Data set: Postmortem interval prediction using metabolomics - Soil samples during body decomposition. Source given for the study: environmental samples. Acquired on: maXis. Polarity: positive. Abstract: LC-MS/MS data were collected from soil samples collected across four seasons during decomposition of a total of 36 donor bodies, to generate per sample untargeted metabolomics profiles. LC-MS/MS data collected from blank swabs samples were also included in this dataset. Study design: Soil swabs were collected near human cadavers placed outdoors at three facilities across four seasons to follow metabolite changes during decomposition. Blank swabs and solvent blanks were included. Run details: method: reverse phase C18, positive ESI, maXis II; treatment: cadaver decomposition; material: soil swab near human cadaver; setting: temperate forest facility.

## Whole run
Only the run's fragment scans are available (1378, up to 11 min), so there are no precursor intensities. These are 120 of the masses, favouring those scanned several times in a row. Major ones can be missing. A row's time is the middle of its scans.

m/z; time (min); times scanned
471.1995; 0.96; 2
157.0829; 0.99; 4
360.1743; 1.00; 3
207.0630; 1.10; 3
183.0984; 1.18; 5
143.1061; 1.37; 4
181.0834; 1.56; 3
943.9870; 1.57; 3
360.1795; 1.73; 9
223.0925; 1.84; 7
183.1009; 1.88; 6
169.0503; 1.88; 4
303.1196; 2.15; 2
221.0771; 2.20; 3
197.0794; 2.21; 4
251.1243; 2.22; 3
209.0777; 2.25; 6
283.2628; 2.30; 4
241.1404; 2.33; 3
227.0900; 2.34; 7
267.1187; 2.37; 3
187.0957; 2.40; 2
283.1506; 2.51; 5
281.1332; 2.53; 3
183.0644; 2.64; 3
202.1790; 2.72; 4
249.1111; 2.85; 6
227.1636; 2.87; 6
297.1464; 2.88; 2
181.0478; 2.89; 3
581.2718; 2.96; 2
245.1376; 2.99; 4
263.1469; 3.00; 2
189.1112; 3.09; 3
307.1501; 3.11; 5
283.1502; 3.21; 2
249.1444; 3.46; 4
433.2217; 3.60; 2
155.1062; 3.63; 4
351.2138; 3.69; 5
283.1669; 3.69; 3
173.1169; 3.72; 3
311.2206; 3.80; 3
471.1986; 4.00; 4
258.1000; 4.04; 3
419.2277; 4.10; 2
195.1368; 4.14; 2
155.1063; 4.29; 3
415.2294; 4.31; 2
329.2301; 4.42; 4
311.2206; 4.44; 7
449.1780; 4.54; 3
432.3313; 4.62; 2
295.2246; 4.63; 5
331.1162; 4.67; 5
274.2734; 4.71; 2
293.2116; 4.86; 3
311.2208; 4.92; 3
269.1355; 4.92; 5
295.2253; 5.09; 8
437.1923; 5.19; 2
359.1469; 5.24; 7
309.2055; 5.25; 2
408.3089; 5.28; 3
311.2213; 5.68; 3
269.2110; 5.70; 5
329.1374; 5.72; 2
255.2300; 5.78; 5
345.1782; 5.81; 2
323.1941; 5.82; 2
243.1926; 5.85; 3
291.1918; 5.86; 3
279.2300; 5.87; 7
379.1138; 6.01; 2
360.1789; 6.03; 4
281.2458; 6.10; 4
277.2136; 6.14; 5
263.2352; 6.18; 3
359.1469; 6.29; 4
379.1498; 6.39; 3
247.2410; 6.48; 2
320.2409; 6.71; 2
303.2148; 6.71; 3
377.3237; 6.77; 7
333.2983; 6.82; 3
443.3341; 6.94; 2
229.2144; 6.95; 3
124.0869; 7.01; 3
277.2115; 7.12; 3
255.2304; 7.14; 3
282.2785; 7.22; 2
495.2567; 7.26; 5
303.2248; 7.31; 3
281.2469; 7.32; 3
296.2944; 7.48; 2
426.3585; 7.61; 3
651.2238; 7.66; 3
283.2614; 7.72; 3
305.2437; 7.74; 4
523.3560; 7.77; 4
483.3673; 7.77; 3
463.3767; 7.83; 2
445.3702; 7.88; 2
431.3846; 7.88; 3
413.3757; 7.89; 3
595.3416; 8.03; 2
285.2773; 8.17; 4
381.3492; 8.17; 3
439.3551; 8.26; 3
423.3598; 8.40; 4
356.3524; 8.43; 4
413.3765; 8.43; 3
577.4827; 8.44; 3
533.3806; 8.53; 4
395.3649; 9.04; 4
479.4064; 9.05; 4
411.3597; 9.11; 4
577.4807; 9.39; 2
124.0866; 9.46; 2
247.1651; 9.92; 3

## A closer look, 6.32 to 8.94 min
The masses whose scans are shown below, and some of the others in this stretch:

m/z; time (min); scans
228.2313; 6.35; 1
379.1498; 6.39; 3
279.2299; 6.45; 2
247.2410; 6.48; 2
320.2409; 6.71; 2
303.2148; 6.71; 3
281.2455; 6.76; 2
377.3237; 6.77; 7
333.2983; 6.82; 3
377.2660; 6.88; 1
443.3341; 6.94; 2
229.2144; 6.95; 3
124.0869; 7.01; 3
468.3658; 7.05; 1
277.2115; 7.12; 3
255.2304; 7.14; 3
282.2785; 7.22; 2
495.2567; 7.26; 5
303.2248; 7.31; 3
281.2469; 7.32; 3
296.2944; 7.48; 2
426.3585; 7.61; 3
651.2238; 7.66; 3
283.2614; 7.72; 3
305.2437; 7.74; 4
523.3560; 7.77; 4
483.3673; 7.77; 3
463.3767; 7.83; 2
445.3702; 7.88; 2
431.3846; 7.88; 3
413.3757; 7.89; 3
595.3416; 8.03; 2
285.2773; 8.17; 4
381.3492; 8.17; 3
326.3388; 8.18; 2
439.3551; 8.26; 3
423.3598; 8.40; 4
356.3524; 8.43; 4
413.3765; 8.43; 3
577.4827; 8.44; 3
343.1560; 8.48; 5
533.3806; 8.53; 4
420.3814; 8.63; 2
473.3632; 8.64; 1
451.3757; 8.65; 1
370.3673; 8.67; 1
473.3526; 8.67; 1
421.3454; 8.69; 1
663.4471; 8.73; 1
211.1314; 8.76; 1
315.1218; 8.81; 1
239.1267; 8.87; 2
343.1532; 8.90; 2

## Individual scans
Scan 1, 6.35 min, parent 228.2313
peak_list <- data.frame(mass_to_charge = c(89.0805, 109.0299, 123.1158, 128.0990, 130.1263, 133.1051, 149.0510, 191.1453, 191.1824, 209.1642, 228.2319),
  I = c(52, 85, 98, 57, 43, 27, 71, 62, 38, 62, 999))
Tentative composition C14H30NO+.

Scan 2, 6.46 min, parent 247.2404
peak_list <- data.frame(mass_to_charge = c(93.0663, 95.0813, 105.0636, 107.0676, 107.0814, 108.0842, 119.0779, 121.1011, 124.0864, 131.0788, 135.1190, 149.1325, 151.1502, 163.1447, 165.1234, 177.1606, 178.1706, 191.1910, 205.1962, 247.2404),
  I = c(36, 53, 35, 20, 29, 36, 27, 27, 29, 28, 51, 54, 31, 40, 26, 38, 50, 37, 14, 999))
Tentative composition C18H31+.

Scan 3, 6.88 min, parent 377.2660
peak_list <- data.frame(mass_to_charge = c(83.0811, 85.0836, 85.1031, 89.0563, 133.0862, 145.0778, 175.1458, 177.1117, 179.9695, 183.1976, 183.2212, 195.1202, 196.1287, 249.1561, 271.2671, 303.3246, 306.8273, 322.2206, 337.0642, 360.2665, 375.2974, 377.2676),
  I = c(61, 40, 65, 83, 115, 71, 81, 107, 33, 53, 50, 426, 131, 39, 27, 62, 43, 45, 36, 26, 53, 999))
Tentative composition C21H38NaO4+. Another ion of the same compound would help confirm this.

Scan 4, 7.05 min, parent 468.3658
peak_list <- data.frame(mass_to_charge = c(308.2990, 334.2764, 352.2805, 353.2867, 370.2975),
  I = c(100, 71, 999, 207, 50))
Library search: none. Candidate ion formulas, none certain: C27H50NO5+, score 0.50.

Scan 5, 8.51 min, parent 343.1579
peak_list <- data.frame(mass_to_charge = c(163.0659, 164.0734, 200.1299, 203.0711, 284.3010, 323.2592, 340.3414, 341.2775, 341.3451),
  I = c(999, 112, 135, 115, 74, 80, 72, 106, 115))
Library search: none. Candidate ion formulas, none certain: C18H23N4OS+, score 0.17.

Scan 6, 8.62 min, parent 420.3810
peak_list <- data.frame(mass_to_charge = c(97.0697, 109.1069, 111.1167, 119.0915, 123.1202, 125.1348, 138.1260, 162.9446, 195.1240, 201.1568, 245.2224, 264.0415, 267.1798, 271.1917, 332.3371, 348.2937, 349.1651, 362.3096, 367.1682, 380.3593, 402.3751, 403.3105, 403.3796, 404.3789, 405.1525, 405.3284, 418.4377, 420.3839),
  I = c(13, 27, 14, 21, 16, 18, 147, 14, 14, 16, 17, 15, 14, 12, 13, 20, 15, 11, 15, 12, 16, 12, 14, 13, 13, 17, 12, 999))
Tentative composition C27H50NO2+.
Peak assignments:
111.1167 = C8H15+
138.1260 = C9H16N+
348.2937 = C22H38NO2+ (C5H12 lost)
402.3751 = C27H48NO+ (H2O lost)
420.3839 = C27H50NO2+ (precursor)

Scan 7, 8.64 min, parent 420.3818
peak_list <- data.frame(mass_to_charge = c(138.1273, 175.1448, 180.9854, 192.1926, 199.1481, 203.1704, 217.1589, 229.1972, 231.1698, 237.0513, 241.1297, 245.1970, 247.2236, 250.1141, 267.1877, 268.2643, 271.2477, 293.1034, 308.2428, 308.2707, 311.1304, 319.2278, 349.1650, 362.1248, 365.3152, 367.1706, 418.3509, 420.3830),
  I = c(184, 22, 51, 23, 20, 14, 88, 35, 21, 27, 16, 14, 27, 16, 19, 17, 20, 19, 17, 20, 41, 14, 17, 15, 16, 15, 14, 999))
Tentative composition C27H50NO2+.
Peak assignments:
138.1273 = C9H16N+
199.1481 = C15H19+
217.1589 = C15H21O+
229.1972 = C17H25+
268.2643 = C17H34NO+
420.3830 = C27H50NO2+ (precursor)

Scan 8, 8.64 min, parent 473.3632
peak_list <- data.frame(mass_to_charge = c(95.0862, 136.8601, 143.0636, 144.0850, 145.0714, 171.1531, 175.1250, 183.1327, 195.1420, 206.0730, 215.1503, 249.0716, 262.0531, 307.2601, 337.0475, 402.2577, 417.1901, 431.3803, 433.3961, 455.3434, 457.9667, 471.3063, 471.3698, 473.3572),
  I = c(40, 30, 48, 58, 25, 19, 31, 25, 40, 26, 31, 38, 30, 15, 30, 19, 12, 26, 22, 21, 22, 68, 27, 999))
Tentative composition C28H50NaO4+. Another ion of the same compound would help confirm this.

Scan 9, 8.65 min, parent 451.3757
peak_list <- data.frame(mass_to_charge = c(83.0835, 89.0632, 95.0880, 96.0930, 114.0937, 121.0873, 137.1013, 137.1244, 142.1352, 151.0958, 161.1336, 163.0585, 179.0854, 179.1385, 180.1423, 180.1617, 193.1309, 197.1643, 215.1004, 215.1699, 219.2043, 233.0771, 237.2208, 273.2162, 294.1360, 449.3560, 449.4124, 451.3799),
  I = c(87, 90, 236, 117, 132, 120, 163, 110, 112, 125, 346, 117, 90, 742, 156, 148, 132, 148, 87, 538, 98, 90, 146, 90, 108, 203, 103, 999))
Tentative composition C28H51O4+. A better scan would help confirm this. Some main peaks are unassigned, so the spectrum may be mixed.

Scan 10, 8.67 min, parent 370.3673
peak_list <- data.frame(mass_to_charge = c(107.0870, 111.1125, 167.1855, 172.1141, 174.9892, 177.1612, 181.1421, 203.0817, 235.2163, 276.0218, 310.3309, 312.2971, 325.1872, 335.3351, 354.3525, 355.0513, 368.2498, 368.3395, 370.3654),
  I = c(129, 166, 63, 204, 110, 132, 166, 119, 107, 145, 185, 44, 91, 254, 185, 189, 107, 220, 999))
Tentative composition C23H48NO2+. A better scan would help confirm this. Some main peaks are unassigned, so the spectrum may be mixed.

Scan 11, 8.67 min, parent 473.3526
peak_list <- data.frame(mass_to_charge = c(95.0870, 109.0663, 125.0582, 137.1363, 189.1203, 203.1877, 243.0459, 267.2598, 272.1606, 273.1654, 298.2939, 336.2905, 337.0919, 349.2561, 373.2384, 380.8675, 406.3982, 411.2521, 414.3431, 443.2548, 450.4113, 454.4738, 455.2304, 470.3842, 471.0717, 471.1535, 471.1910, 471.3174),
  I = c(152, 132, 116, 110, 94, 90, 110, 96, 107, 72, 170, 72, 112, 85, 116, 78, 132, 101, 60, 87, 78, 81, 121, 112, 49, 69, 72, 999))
Tentative composition C28H50NaO4+. Another ion of the same compound would help confirm this.

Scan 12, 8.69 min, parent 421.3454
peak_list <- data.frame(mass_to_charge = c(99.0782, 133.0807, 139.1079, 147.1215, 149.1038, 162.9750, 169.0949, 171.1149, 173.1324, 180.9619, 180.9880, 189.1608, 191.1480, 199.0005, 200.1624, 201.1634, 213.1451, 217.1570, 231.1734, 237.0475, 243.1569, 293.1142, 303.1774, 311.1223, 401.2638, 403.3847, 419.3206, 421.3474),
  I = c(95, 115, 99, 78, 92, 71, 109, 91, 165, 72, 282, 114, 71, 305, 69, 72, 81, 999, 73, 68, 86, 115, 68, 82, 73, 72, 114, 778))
Tentative composition C30H45O+.
Peak assignments:
171.1149 = C13H15+
173.1324 = C13H17+
201.1634 = C15H21+
217.1570 = C15H21O+
231.1734 = C16H23O+
421.3474 = C30H45O+ (precursor)
Possible structures for C30H46O2 [M+H-H2O]+ (probability):
CC(C)C1C(O)CC2(C)CCC3(C)C(=CCC4C5(C)C=CC(=O)C(C)(C)C5CCC43C)C12 0.14
something else 0.86

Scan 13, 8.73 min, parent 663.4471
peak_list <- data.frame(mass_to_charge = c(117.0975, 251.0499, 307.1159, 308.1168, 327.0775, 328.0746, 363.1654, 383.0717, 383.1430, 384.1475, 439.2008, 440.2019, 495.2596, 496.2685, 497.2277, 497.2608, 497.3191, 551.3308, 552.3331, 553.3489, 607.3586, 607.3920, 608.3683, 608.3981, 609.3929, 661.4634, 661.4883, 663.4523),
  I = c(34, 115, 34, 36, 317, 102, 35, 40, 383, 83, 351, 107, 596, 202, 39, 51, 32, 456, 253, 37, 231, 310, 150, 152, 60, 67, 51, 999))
Likely Tris(2,4-di-tert-butylphenyl)phosphate, CC(C)(C)c1ccc(OP(=O)(Oc2ccc(C(C)(C)C)cc2C(C)(C)C)Oc2ccc(C(C)(C)C)cc2C(C)(C)C)c(C(C)(C)C)c1 (C42H63O4P, [M+H]+). Likely class: Organic phosphoric acids and derivatives.
Peak assignments:
383.1430 = C22H24O4P+
439.2008 = C26H32O4P+
497.3191 = C31H46O3P+
551.3308 = C34H48O4P+
553.3489 = C34H50O4P+
607.3920 = C38H56O4P+ (C4H8 lost)
663.4523 = C42H64O4P+ (precursor)
Possible structures for C42H63O4P [M+H]+ (probability):
Tris(2,4-di-tert-butylphenyl)phosphate, CC(C)(C)c1ccc(OP(=O)(Oc2ccc(C(C)(C)C)cc2C(C)(C)C)Oc2ccc(C(C)(C)C)cc2C(C)(C)C)c(C(C)(C)C)c1 0.79
something else 0.21

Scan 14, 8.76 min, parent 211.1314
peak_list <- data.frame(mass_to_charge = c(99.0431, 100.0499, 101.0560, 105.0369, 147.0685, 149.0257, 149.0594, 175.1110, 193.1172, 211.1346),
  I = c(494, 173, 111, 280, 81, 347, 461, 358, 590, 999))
Tentative composition C12H19O3+. A better scan would help confirm this.

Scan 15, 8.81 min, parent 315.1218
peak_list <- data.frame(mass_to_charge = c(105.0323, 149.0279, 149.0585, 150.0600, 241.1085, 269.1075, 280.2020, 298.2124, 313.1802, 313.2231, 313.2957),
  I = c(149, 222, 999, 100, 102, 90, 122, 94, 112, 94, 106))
Likely Diethylene glycol dibenzoate, O=C(OCCOCCOC(=O)c1ccccc1)c1ccccc1 (C18H18O5, [M+H]+).
Peak assignments:
105.0323 = C7H5O+ benzoyl
149.0585 = C9H9O2+
Possible structures for C18H18O5 [M+H]+ (probability):
Diethylene glycol dibenzoate, O=C(OCCOCCOC(=O)c1ccccc1)c1ccccc1 0.76
something else 0.24

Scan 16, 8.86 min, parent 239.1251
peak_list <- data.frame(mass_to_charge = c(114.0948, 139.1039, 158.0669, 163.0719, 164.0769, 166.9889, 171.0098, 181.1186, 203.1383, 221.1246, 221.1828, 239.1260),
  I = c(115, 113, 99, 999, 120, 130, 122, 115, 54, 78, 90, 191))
Tentative composition C13H19O4+. A better scan would help confirm this. Some main peaks are unassigned, so the spectrum may be mixed.

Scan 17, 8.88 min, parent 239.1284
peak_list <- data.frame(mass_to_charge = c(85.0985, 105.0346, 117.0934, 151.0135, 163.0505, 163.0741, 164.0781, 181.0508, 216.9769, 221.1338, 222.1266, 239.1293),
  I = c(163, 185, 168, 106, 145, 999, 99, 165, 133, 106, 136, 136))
Likely formula C13H18O4 ([M+H]+, ion C13H19O4+). Likely class: Benzene and substituted derivatives. A better scan would help confirm this.
Peak assignments:
105.0346 = C7H5O+
163.0741 = C10H11O2+ (C3H8O2 lost)
181.0508 = C9H9O4+ (C4H10 lost)
239.1293 = C13H19O4+ (precursor)
Possible structures for C13H18O4 [M+H]+ (probability):
1-(2-hydroxypropoxy)propan-2-yl benzoate, CC(O)COCC(C)OC(=O)c1ccccc1 0.29
1-(1-hydroxypropan-2-yloxy)propan-2-yl benzoate, CC(CO)OCC(C)OC(=O)c1ccccc1 0.06
something else 0.65

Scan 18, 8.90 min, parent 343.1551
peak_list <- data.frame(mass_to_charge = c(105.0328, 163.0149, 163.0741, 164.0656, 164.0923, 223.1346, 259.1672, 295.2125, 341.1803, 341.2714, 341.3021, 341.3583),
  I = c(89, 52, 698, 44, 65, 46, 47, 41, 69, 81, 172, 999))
Tentative composition C20H23O5+. A better scan would help confirm this. Some main peaks are unassigned, so the spectrum may be mixed.

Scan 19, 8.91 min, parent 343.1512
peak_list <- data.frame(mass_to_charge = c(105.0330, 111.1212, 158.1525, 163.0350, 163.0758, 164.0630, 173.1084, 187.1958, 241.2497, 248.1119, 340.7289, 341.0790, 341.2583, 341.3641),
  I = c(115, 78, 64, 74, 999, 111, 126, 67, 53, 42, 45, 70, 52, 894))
Tentatively Di(propylene glycol) dibenzoate, CC(COCC(C)OC(=O)c1ccccc1)OC(=O)c1ccccc1 or a related isomer (C20H22O5, [M+H]+).
Peak assignments:
105.0330 = C7H5O+
163.0758 = C10H11O2+
Possible structures for C20H22O5 [M+H]+ (probability):
Di(propylene glycol) dibenzoate, CC(COCC(C)OC(=O)c1ccccc1)OC(=O)c1ccccc1 0.21
2-(2-benzoyloxypropoxy)propyl benzoate, CC(COC(=O)c1ccccc1)OCC(C)OC(=O)c1ccccc1 0.06
3-(3-benzoyloxypropoxy)propyl benzoate, O=C(OCCCOCCCOC(=O)c1ccccc1)c1ccccc1 0.06
2-(1-benzoyloxypropan-2-yloxy)propyl benzoate, CC(COC(=O)c1ccccc1)OC(C)COC(=O)c1ccccc1 0.04
something else 0.63

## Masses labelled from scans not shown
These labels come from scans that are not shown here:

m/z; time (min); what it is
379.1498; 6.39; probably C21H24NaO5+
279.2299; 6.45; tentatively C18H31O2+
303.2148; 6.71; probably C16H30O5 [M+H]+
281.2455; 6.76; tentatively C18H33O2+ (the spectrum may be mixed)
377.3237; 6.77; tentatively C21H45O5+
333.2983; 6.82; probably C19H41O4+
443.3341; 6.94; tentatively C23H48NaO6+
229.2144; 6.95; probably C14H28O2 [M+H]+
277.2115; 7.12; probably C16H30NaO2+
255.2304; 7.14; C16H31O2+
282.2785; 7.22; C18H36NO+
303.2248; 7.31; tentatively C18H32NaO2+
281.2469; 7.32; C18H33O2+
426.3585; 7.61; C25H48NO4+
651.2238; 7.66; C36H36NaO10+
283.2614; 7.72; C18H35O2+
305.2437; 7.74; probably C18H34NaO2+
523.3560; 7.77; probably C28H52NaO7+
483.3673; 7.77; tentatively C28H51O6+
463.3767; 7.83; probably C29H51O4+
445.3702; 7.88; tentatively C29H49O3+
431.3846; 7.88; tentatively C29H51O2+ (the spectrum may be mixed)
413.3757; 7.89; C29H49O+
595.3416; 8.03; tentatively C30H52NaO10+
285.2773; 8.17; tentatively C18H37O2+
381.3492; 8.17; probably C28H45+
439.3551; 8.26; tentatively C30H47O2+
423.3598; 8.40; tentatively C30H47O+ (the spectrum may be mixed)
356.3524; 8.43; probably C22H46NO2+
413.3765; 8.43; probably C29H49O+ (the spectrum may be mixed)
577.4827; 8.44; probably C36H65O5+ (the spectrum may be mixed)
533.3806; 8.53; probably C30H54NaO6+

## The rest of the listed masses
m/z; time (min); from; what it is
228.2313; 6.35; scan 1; tentatively C14H30NO+
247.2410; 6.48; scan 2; tentatively C18H31+
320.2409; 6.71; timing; probably [M+NH4]+ of the molecule that gives 303.2148 (C16H30O5)
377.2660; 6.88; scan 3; tentatively C21H38NaO4+
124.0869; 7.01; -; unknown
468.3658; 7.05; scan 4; unknown
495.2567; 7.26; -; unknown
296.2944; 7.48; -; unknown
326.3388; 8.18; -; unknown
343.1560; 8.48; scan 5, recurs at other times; unknown (perhaps background, or a peak's tail)
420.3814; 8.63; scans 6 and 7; tentatively C27H50NO2+
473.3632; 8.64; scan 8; tentatively C28H50NaO4+
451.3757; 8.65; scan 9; tentatively C28H51O4+ (the spectrum may be mixed)
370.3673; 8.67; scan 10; tentatively C23H48NO2+ (the spectrum may be mixed)
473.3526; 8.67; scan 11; tentatively C28H50NaO4+
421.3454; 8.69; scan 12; tentatively C30H45O+
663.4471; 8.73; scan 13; likely Tris(2,4-di-tert-butylphenyl)phosphate, C42H63O4P [M+H]+, usually a lab contaminant
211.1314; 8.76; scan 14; tentatively C12H19O3+
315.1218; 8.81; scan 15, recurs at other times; likely Diethylene glycol dibenzoate, C18H18O5 [M+H]+, usually a lab contaminant (perhaps background, or a peak's tail)
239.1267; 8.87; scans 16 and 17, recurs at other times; probably C13H18O4 [M+H]+ (perhaps background, or a peak's tail)
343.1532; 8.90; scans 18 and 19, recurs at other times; tentatively Di(propylene glycol) dibenzoate or an isomer, C20H22O5 [M+H]+, usually a lab contaminant (perhaps background, or a peak's tail)

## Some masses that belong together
- At 6.71 min, 2 masses probably come from one molecule, C16H30O5: 303.2148 [M+H]+ and 320.2409 [M+NH4]+.